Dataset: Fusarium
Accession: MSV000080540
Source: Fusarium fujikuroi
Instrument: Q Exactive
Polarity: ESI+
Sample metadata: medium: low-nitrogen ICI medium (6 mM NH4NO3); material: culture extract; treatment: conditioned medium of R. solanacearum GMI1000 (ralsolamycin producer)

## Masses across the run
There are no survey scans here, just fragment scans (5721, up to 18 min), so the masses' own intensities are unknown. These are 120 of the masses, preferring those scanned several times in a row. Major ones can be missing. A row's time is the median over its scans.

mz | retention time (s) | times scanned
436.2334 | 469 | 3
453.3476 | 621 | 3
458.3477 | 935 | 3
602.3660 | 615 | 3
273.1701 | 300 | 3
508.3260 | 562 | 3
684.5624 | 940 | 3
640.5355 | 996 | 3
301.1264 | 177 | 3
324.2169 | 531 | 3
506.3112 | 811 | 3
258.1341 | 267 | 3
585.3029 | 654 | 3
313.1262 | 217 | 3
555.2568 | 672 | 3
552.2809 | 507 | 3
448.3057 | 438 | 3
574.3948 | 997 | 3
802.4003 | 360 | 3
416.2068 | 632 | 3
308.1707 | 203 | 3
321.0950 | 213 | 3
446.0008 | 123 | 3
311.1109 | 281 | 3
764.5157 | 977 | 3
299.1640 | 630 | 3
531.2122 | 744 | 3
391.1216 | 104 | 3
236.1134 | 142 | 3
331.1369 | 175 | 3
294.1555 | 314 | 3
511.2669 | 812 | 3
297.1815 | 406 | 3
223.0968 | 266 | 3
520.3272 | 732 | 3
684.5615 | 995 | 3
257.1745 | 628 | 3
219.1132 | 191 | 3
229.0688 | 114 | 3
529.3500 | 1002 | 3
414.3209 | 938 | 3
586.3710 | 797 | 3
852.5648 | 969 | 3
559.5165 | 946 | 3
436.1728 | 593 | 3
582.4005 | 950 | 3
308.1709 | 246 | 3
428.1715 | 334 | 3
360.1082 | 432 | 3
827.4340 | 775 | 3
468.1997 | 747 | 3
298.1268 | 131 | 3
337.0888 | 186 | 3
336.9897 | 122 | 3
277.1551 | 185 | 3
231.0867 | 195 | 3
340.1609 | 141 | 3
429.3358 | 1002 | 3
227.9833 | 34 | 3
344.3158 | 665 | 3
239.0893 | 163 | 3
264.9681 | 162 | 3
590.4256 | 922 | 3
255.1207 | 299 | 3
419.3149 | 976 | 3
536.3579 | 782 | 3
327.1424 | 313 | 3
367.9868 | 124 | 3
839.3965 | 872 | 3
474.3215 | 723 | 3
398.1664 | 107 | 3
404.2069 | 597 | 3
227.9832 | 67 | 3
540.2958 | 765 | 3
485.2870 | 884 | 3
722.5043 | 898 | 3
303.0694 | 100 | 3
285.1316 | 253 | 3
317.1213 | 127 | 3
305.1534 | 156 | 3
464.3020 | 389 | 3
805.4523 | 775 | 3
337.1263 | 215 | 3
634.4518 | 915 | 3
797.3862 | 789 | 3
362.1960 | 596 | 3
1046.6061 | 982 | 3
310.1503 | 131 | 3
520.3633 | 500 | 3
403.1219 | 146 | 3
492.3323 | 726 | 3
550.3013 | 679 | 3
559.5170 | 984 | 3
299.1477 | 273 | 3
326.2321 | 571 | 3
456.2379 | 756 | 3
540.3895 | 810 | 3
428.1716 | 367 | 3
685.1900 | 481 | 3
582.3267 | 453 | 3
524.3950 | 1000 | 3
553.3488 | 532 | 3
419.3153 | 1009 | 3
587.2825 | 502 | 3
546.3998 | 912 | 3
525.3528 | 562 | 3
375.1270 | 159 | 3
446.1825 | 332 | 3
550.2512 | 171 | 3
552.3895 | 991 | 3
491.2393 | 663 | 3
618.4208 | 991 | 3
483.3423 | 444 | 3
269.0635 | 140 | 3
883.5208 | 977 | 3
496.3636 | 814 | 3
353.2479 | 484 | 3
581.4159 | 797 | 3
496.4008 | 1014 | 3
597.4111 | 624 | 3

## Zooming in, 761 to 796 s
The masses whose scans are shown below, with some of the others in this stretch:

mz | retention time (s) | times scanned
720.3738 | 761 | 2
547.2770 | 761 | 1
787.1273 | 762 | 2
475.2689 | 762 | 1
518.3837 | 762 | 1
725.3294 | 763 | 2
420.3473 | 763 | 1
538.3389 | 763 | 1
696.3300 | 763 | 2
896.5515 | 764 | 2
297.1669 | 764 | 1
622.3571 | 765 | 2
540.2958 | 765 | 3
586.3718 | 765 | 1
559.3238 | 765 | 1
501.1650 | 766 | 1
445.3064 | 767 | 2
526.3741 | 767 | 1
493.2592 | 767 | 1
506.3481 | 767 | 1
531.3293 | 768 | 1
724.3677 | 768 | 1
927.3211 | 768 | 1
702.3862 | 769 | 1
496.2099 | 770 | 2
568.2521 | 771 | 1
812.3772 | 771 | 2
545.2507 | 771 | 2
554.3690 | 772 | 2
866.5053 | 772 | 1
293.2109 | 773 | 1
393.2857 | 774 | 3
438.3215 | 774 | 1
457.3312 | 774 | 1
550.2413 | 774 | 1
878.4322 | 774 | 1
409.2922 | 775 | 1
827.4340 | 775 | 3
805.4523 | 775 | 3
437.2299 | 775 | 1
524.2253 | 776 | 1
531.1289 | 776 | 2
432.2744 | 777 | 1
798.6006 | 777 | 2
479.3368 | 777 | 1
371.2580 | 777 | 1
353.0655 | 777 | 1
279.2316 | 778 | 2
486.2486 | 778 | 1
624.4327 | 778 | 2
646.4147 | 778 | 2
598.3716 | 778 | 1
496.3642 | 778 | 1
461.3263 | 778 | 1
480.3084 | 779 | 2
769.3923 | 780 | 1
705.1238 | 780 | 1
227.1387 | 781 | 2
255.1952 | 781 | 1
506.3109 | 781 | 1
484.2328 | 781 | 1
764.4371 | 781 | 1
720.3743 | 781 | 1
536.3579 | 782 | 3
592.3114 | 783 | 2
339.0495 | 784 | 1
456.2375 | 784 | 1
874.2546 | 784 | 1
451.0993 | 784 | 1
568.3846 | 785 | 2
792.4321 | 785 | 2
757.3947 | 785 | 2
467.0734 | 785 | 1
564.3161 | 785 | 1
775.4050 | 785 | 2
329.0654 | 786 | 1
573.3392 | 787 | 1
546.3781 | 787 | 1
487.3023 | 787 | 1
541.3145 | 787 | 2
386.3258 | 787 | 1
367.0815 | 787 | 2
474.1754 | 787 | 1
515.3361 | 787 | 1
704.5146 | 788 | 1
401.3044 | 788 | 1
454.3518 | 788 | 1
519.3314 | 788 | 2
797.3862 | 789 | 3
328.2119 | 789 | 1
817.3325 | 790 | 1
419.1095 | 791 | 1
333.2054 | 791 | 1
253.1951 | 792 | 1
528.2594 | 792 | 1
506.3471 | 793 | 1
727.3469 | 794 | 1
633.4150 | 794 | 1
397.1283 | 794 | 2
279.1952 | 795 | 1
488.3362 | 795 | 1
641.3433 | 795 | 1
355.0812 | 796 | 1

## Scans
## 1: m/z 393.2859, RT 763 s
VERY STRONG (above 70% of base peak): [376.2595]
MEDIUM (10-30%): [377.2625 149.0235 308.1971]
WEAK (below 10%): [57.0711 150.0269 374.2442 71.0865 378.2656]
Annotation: Mass differences fit NH3 to 376.2595. Fragment formulas: 376.2595 C21H34N3O3+, 308.1971 C16H26N3O3+, 149.0235 C8H5O3+. Tentative composition C21H37N4O3+.
Chance of each structure for C21H33N3O3 [M+NH4]+:
  CC(C)(C)C(=O)Nc1cc(NC(=O)C(C)(C)C)cc(NC(=O)C(C)(C)C)c1 0.25
  none of these 0.75

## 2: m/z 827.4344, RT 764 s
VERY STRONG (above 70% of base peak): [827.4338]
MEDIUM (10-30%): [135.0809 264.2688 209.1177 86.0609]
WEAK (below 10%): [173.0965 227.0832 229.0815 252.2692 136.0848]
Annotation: Low-mass fragments fit 135.0809 C9H11O+, 86.0609 C4H8NO+. No formula scored well. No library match.

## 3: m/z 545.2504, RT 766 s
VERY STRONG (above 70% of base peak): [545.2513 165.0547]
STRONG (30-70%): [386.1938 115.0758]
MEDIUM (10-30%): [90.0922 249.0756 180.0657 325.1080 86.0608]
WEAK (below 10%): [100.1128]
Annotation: Low-mass fragments fit 115.0758 C6H11O2+, 100.1128 C6H14N+, 90.0922 C4H12NO+, 86.0608 C4H8NO+. No formula scored well. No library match.

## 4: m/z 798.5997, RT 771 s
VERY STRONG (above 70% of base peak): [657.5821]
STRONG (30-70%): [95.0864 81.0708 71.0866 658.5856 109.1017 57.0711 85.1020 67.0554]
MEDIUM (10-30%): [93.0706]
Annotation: Fragments: 657.5821 C43H77O4+, 95.0864 C7H11+. Ion formula C45H85NO8P+; adduct and structure open. Likely class: Glycerophospholipids.

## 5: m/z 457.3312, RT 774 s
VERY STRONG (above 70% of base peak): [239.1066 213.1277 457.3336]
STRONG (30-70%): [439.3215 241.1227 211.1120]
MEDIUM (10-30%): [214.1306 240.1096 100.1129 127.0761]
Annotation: Assigned ions: 439.3215 C29H43O3+, 239.1066 C16H15O2+, 213.1277 C15H17O+. C29H45O4+; most likely C29H44O4 as [M+H]+. No structure assigned.
Chance of each structure for C29H44O4 [M+H]+:
  CC1C(O)CCC2(C)C1CCC1(C)C2C(=O)C=C2C3CC(C)(C(=O)O)CCC3(C)CCC21C 0.19
  CC1(C(=O)O)CCC2(C)CCC3C(=CC(=O)C4C3(C)CCC3C(C)(C)C(O)CCC34C)C2C1 0.08
  CC1CCCC2(C)CCC3(C)C(=CC(=O)C4C5(C)CCC(O)C(C)(C(=O)O)C5CCC43C)C12 0.05
  CC12CCC(C(=O)O)CC1C1=CC(=O)C3C4(C)CCC(O)C(C)(C)C4CCC3(C)C1(C)CC2 0.04
  CC1(C(=O)O)CCC2(C)CCC3(C)C(=CC(=O)C4C3CCC3C(C)(C)C(O)CCC43C)C2C1 0.04
  none of these 0.60

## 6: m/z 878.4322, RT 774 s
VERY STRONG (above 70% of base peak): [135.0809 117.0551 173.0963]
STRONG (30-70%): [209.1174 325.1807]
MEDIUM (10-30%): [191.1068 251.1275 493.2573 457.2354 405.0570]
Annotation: Assigned product ions: 173.0963 C12H13O+, 135.0809 C9H11O+, 117.0551 C5H9O3+. Tentative composition C48H64NO14+.

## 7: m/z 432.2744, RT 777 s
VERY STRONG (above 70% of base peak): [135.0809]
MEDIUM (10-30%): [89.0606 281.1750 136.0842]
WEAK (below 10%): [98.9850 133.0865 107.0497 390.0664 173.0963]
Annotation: Fragment formulas: 281.1750 C16H25O4+, 173.0963 C12H13O+, 135.0809 C9H11O+, 107.0497 C7H7O+. C25H38NO5+; most likely C25H34O5 as [M+NH4]+. No structure assigned. Likely class: Benzene and substituted derivatives.

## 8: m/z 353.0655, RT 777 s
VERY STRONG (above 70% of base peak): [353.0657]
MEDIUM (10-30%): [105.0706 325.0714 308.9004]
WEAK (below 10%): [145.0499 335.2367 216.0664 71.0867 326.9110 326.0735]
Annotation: Mass differences fit CO to 325.0714. Low-mass fragments fit 105.0706 C8H9+. No formula scored well. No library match.

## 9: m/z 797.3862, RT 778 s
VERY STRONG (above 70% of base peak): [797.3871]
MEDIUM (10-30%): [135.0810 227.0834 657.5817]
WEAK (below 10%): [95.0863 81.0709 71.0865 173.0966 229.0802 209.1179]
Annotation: Low-mass fragments fit 135.0810 C9H11O+, 95.0863 C7H11+, 81.0709 C6H9+. No formula scored well. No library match.

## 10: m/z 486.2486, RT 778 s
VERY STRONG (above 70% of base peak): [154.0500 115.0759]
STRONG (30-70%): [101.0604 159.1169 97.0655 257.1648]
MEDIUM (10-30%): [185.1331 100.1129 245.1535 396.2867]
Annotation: Assigned ions: 159.1169 C12H15+, 154.0500 C7H8NO3+, 115.0759 C6H11O2+, 101.0604 C5H9O2+. C27H36NO7+; most likely C27H35NO7 as [M+H]+. No structure assigned.

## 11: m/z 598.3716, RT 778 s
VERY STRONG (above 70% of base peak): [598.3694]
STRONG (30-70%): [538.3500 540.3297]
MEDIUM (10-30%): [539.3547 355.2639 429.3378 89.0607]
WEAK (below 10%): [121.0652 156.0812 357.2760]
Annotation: Low-mass fragments fit 156.0812 C11H10N+, 121.0652 C8H9O+, 89.0607 C4H9O2+. Often a marker: 89.0607 (polyethylene glycol unit); isomers are possible. No formula scored well. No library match.

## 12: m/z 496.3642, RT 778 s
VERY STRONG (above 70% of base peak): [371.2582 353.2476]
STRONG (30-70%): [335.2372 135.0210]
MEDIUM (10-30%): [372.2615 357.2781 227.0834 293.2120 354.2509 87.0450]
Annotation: Tentative composition C28H50NO6+. Another ion of the same compound would help confirm this. Much of the strong signal is not assigned to this ion.

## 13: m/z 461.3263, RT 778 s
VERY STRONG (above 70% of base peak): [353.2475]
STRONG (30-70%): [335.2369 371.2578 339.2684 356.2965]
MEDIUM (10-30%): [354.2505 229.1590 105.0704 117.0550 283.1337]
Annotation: Low-mass fragments fit 117.0550 C5H9O3+, 105.0704 C8H9+. No formula scored well. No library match.

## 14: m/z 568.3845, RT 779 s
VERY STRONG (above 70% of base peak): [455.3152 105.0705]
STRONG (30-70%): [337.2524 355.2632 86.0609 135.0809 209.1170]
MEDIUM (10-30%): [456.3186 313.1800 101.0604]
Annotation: Tentative composition C31H54NO8+. This scan alone may not settle the call.

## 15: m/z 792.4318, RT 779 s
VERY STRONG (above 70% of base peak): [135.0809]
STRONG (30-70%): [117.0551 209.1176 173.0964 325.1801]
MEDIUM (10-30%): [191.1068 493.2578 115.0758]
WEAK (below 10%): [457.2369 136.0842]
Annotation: Low-mass fragments fit 135.0809 C9H11O+, 117.0551 C5H9O3+, 115.0758 C6H11O2+. No formula scored well. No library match.

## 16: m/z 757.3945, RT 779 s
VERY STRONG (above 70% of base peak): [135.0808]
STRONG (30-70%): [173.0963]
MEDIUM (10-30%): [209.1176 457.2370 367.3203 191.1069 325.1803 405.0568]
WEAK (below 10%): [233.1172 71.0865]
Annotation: Fragment formulas: 457.2370 C30H33O4+, 367.3203 C23H43O3+, 209.1176 C12H17O3+, 191.1069 C12H15O2+, 173.0963 C12H13O+, 135.0808 C9H11O+. C45H57O10+; most likely C45H56O10 as [M+H]+. No structure assigned.

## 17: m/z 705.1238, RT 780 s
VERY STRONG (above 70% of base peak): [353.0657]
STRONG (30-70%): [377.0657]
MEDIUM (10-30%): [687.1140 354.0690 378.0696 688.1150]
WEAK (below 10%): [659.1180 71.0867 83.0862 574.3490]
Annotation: The ion at 353.0657 would be the monomer if this is a proton-bound dimer. Mass differences fit H2O to 687.1140. Formula candidates: C24H28F3N2O19+, score 1.00. Top candidate: [M+H]+ of C24H27F3N2O19. If C24H28F3N2O19+: peaks explained: 687.1140 C24H26F3N2O18+, 659.1180 C23H26F3N2O17+. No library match.

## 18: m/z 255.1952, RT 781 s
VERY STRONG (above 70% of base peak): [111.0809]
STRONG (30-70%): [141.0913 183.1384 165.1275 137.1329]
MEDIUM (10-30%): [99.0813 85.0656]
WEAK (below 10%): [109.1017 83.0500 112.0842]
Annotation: Fragments: 183.1384 C11H19O2+, 141.0913 C8H13O2+, 111.0809 C7H11O+. Ion formula C15H27O3+; adduct and structure open.

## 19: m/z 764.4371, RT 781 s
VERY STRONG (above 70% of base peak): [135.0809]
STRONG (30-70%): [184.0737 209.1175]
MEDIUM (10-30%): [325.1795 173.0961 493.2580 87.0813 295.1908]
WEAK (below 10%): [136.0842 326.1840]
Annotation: Low-mass fragments fit 135.0809 C9H11O+, 87.0813 C5H11O+. No formula scored well. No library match.

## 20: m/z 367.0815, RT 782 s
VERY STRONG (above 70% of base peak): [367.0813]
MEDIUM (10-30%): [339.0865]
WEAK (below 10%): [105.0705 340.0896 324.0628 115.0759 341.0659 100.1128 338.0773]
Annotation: Assigned product ions: 339.0865 C19H15O6+, 105.0705 C8H9+. Tentative composition C20H15O7+.

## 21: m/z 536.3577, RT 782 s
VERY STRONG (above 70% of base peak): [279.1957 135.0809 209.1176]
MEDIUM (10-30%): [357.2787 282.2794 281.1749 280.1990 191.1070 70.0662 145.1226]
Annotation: Ion formula C30H50NO7+; adduct and structure open. Likely class: Benzene and substituted derivatives.

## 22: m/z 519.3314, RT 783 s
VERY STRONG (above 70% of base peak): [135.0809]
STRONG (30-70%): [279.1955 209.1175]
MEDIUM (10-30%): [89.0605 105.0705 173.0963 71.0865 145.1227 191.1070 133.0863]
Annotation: Ion formula C30H47O7+; adduct and structure open. Another ion of the same compound would help confirm this.

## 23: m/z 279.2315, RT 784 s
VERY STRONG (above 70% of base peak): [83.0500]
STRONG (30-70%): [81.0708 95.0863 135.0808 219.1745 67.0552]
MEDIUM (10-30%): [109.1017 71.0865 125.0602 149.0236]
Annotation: Fragment formulas: 135.0808 C9H11O+, 95.0863 C7H11+, 83.0500 C5H7O+, 81.0708 C6H9+. Ion formula C18H31O2+; adduct and structure open.

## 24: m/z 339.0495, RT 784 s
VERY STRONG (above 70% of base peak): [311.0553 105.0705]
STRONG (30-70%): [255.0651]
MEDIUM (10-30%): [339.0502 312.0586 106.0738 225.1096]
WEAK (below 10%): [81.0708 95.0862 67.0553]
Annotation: Mass differences fit CO to 311.0553. Low-mass fragments fit 105.0705 C8H9+, 95.0862 C7H11+, 81.0708 C6H9+. No formula scored well. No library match.

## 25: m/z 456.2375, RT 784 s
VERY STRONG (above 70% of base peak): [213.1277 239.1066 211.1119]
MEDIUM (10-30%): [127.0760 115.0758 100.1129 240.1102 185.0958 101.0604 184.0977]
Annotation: Peaks explained: 239.1066 C16H15O2+, 213.1277 C15H17O+, 211.1119 C15H15O+. Tentative composition C26H34NO6+.
Chance of each structure for C26H33NO6 [M+H]+:
  Erythroskyrin, CC1CC2OC(C=CC=CC=CC=CC=CC(O)=C3C(=O)C(C(C)C)N(C)C3=O)C(O)C2O1 0.19
  none of these 0.81

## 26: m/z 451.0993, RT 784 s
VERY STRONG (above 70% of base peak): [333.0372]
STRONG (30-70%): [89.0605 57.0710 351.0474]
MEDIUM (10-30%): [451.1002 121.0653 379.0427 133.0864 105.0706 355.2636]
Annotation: Fragments: 351.0474 C17H12NaO7+, 333.0372 C17H10NaO6+, 89.0605 C4H9O2+, 57.0710 C4H9+. C22H20NaO9+; most likely C22H20O9 as [M+Na]+. No structure assigned.

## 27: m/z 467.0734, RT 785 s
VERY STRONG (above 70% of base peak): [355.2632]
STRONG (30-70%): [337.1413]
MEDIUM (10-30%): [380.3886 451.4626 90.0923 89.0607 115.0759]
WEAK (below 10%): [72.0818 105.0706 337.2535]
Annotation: Comes out with scan 26, and the two masses fit one molecule, C22H20O9, as [M+Na]+ there and [M+K]+ here. Without that clue: Low-mass fragments fit 115.0759 C6H11O2+, 105.0706 C8H9+, 90.0923 C4H12NO+, 89.0607 C4H9O2+. No formula scored well. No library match.

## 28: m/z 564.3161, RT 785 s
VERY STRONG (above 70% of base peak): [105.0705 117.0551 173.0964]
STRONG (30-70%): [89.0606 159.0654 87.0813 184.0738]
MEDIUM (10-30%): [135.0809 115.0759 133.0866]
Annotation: Formula candidates: C30H46NO9+, score 0.73. If C30H46NO9+: fragment formulas: 173.0964 C12H13O+, 117.0551 C5H9O3+, 105.0705 C8H9+. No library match.

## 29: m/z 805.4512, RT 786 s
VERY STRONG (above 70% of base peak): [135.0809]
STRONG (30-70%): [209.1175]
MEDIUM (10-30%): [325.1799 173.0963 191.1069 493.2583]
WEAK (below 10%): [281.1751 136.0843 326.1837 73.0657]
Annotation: Low-mass fragments fit 135.0809 C9H11O+, 73.0657 C4H9O+. No formula scored well. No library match.

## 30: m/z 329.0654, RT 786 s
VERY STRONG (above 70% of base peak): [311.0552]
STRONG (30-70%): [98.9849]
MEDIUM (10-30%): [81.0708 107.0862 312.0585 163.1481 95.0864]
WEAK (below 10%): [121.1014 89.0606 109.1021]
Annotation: Mass differences fit H2O to 311.0552. C17H13O7+; most likely C17H12O7 as [M+H]+. No structure assigned.

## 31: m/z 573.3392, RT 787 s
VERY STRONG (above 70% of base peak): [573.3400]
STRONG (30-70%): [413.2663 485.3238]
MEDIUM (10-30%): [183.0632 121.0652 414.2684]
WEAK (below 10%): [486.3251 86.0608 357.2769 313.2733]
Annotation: Fragments: 485.3238 C28H46NaO5+, 413.2663 C24H38NaO4+. Tentative composition C31H50NaO8+.
Chance of each structure for C31H50O8 [M+Na]+:
  CC(CCC(=O)O)C1CCC2C3C(O)CC4CC(OC(=O)CCCCCC(=O)O)CCC4(C)C3CC(O)C12C (in silico) 0.08
  CC(=O)OC1OCCCC1OC(=O)CCC(C)C1CCC2C3C(O)CC4CC(O)CCC4(C)C3CC(O)C12C 0.04
  none of these 0.88

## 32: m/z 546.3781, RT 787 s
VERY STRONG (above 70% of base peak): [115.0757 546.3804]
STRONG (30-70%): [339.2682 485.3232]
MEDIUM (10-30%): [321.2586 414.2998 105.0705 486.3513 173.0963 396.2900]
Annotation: Tentative composition C32H52NO6+.

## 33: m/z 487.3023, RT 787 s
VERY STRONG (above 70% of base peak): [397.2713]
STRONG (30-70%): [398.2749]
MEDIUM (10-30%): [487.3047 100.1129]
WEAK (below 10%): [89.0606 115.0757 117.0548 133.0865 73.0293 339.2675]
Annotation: Fragment formulas: 397.2713 C24H38NaO3+, 115.0757 C6H11O2+. Tentative composition C27H44NaO6+.

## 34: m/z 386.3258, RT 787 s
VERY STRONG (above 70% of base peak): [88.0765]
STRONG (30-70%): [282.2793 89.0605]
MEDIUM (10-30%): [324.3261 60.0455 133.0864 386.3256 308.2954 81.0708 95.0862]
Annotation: Assigned product ions: 324.3261 C21H42NO+, 282.2793 C18H36NO+, 88.0765 C4H10NO+, 60.0455 C2H6NO+. Ion formula C22H44NO4+; adduct and structure open.

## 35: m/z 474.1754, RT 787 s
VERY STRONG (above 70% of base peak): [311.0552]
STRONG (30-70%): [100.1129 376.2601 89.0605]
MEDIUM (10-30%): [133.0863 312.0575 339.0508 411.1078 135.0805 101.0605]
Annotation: Low-mass fragments fit 133.0863 C6H13O3+, 101.0605 C5H9O2+, 100.1129 C6H14N+, 89.0605 C4H9O2+. Often a marker: 133.0863 (polyethylene glycol unit), 89.0605 (polyethylene glycol unit); isomers are possible. No formula scored well. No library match.

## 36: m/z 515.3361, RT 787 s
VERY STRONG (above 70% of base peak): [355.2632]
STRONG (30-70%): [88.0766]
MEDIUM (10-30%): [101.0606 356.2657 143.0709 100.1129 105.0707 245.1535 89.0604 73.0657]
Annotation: Assigned ions: 355.2632 C24H35O2+, 245.1535 C16H21O2+, 143.0709 C7H11O3+, 105.0707 C8H9+, 101.0606 C5H9O2+, 73.0657 C4H9O+. C31H47O6+; most likely C31H50O8 as [M+H-2H2O]+. No structure assigned. Likely class: Steroids and steroid derivatives.
Chance of each structure for C31H50O8 [M+H-2H2O]+:
  CC(CCC(=O)O)C1CCC2C3C(O)CC4CC(OC(=O)CCCCCC(=O)O)CCC4(C)C3CC(O)C12C (in silico) 0.10
  none of these 0.90

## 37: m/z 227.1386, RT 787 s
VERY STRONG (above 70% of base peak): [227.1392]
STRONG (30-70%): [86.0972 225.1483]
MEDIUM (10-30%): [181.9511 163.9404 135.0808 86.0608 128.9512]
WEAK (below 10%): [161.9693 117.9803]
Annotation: Fragment formulas: 135.0808 C9H11O+, 86.0972 C5H12N+. C11H19N2O3+; most likely C11H18N2O3 as [M+H]+. No structure assigned.

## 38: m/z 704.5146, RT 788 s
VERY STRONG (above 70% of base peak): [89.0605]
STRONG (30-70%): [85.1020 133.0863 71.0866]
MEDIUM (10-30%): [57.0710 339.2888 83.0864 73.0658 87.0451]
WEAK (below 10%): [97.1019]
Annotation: Fragments: 133.0863 C6H13O3+, 89.0605 C4H9O2+, 85.1020 C6H13+. [M+NH4]+ of C34H70O13; a weak lead is CCCCCCCCCCOCCOCCOCCOCCOCCOCCOCCOCCOCCOCCOCCOCCO or something close to it. Likely class: Organooxygen compounds.

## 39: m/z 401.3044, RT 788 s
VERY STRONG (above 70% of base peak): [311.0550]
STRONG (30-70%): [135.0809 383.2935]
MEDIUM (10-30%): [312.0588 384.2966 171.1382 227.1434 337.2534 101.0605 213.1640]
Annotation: Fragment formulas: 337.2534 C24H33O+, 227.1434 C16H19O+, 171.1382 C10H19O2+, 135.0809 C9H11O+. Ion formula C26H41O3+; adduct and structure open.

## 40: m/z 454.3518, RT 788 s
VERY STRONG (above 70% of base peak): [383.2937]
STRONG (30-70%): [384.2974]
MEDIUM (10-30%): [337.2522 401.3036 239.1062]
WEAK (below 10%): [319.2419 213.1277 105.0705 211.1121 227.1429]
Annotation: Assigned product ions: 383.2937 C26H39O2+, 337.2522 C24H33O+, 227.1429 C16H19O+, 213.1277 C15H17O+, 211.1121 C15H15O+, 105.0705 C8H9+. Likely CCOC(=O)CCC(C)C1CCC2C3C(O)CC4CC(O)CCC4(C)C3CC(O)C12C or a close isomer (C26H44O5, [M+NH4]+). Likely class: Steroids and steroid derivatives.
Chance of each structure for C26H44O5 [M+NH4]+:
  CCOC(=O)CCC(C)C1CCC2C3C(O)CC4CC(O)CCC4(C)C3CC(O)C12C 0.46
  CCOC(=O)CCC(C)C1CCC2C3C(O)C(O)C4CC(O)CCC4(C)C3CCC12C 0.05
  CCC1C(O)C2C(CCC3(C)C2CC(O)C3C(C)CCC(=O)O)C2(C)CCC(O)CC12 0.04
  CCC1(O)CC2CC(O)CCC2(C)C2CC(O)C3(C)C(C(C)CCC(=O)O)CCC3C21 0.04
  none of these 0.41

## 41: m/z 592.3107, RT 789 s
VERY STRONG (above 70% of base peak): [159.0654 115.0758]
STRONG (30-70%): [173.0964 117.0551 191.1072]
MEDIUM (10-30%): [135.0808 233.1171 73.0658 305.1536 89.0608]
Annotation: Fragments: 173.0964 C12H13O+, 159.0654 C7H11O4+, 117.0551 C5H9O3+, 115.0758 C6H11O2+. C31H46NO10+; most likely C31H42O10 as [M+NH4]+. No structure assigned.

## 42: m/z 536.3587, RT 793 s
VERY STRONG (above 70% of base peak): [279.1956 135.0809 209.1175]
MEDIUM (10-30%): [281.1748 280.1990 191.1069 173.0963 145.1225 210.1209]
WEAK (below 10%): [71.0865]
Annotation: Fragment formulas: 281.1748 C16H25O4+, 279.1956 C17H27O3+, 209.1175 C12H17O3+, 191.1069 C12H15O2+, 173.0963 C12H13O+, 135.0809 C9H11O+. C30H50NO7+; most likely C30H46O7 as [M+NH4]+. No structure assigned. Likely class: Benzene and substituted derivatives.

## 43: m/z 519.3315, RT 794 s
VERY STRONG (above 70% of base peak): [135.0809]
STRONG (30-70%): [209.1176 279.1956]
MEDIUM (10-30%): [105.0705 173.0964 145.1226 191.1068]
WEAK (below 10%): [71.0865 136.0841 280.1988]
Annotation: Ion formula C30H47O7+; adduct and structure open. Another ion of the same compound would help confirm this.

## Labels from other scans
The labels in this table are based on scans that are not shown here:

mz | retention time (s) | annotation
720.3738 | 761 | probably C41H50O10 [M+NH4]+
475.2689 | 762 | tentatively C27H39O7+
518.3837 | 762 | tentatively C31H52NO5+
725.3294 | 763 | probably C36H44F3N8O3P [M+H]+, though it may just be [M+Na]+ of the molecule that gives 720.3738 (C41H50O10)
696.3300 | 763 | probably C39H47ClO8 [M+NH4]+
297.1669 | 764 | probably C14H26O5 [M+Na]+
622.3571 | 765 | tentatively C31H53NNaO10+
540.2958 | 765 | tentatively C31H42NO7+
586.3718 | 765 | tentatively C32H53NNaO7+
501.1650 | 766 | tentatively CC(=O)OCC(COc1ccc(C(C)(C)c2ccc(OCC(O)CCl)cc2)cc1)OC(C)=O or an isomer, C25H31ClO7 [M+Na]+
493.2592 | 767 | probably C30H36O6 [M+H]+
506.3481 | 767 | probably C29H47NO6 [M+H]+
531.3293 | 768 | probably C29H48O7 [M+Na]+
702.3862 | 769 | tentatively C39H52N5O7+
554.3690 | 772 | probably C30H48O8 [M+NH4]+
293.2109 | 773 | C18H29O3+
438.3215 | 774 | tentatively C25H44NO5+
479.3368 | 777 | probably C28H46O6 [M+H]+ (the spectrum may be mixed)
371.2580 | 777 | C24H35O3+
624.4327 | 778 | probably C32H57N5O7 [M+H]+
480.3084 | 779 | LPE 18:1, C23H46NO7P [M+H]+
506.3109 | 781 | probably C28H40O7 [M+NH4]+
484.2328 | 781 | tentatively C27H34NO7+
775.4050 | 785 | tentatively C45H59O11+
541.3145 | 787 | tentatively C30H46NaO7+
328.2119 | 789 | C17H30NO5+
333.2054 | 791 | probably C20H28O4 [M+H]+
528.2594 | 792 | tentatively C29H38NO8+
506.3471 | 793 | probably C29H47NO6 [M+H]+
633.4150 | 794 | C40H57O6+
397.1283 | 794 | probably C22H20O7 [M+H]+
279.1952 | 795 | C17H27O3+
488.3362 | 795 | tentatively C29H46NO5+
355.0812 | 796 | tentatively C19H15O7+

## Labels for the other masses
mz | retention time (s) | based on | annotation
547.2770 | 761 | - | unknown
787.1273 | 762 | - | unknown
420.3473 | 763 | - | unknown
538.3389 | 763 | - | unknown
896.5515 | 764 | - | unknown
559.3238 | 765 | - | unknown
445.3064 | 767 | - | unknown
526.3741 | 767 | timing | probably [M+NH4]+ of the molecule that gives 531.3293 (C29H48O7)
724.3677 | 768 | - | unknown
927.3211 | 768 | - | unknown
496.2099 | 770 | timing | probably [M+NH4]+ of the molecule that gives 501.1650 (C25H31ClO7)
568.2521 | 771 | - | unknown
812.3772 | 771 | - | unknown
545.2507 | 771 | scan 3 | unknown
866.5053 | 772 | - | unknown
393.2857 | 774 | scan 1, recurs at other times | tentatively C21H37N4O3+ (perhaps background, or a peak's tail)
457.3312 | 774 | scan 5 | probably C29H44O4 [M+H]+
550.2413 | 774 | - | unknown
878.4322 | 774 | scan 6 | tentatively C48H64NO14+
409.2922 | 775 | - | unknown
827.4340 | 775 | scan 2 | unknown
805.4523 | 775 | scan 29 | unknown
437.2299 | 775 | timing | probably [M+Na]+ of the molecule that gives 432.2744 (C25H34O5)
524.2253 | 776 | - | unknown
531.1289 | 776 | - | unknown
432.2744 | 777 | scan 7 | probably C25H34O5 [M+NH4]+
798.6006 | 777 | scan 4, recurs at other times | C45H85NO8P+ (perhaps background, or a peak's tail)
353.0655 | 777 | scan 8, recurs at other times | unknown (perhaps background, or a peak's tail)
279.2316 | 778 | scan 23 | C18H31O2+
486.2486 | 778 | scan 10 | probably C27H35NO7 [M+H]+
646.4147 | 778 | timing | probably [M+Na]+ of the molecule that gives 624.4327 (C32H57N5O7)
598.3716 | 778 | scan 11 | unknown
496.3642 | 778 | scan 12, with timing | probably [M+NH4]+ of the molecule that gives 479.3368 (C28H46O6)
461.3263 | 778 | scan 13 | unknown
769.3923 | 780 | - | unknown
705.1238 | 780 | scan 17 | unknown
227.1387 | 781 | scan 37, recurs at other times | probably C11H18N2O3 [M+H]+ (perhaps background, or a peak's tail)
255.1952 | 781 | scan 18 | C15H27O3+
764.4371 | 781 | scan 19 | unknown
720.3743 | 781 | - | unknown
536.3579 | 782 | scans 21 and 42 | probably C30H46O7 [M+NH4]+
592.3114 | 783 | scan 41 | probably C31H42O10 [M+NH4]+
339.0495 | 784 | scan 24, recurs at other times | unknown (perhaps background, or a peak's tail)
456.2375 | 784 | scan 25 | tentatively C26H34NO6+
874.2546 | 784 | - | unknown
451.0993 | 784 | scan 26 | probably C22H20O9 [M+Na]+
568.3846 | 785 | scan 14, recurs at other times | tentatively C31H54NO8+ (perhaps background, or a peak's tail)
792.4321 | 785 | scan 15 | unknown
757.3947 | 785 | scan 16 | probably C45H56O10 [M+H]+
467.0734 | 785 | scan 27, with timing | probably [M+K]+ of the molecule that gives 451.0993 (C22H20O9)
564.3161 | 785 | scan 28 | unknown
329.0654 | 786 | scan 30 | probably C17H12O7 [M+H]+
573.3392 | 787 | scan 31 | tentatively C31H50NaO8+
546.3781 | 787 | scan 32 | tentatively C32H52NO6+
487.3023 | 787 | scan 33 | tentatively C27H44NaO6+
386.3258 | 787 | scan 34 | C22H44NO4+
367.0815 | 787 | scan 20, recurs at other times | tentatively C20H15O7+ (perhaps background, or a peak's tail)
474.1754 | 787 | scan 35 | unknown
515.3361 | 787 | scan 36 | probably C31H50O8 [M+H-2H2O]+
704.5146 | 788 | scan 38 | tentatively CCCCCCCCCCOCCOCCOCCOCCOCCOCCOCCOCCOCCOCCOCCOCCO or an isomer, C34H70O13 [M+NH4]+, usually a lab contaminant
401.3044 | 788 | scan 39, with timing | probably [M+H-2H2O]+ of the molecule that gives 454.3518 (C26H44O5)
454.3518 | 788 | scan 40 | likely CCOC(=O)CCC(C)C1CCC2C3C(O)CC4CC(O)CCC4(C)C3CC(O)C12C or an isomer, C26H44O5 [M+NH4]+
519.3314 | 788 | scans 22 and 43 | probably C30H47O7+
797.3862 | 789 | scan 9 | unknown
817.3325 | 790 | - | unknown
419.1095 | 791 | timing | probably [M+Na]+ of the molecule that gives 397.1283 (C22H20O7)
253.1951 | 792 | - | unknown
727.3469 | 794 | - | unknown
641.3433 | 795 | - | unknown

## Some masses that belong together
- At 766 s, 2 masses probably come from one molecule, tentatively CC(=O)OCC(COc1ccc(C(C)(C)c2ccc(OCC(O)CCl)cc2)cc1)OC(C)=O or an isomer (C25H31ClO7): 501.1650 [M+Na]+ and 496.2099 [M+NH4]+.
- At 768 s, 2 masses probably come from one molecule, C29H48O7: 531.3293 [M+Na]+ and 526.3741 [M+NH4]+.
- At 777 s, 2 masses probably come from one molecule, C25H34O5: 432.2744 [M+NH4]+ and 437.2299 [M+Na]+.
- At 777 s, 2 masses probably come from one molecule, C28H46O6: 479.3368 [M+H]+ and 496.3642 [M+NH4]+.
- At 778 s, 2 masses probably come from one molecule, C32H57N5O7: 624.4327 [M+H]+ and 646.4147 [M+Na]+.
- At 784 s, 2 masses probably come from one molecule, C22H20O9: 451.0993 [M+Na]+ and 467.0734 [M+K]+.
- At 788 s, 2 masses probably come from one molecule, likely CCOC(=O)CCC(C)C1CCC2C3C(O)CC4CC(O)CCC4(C)C3CC(O)C12C or an isomer (C26H44O5): 454.3518 [M+NH4]+ and 401.3044 [M+H-2H2O]+.
- At 794 s, 2 masses probably come from one molecule, C22H20O7: 397.1283 [M+H]+ and 419.1095 [M+Na]+.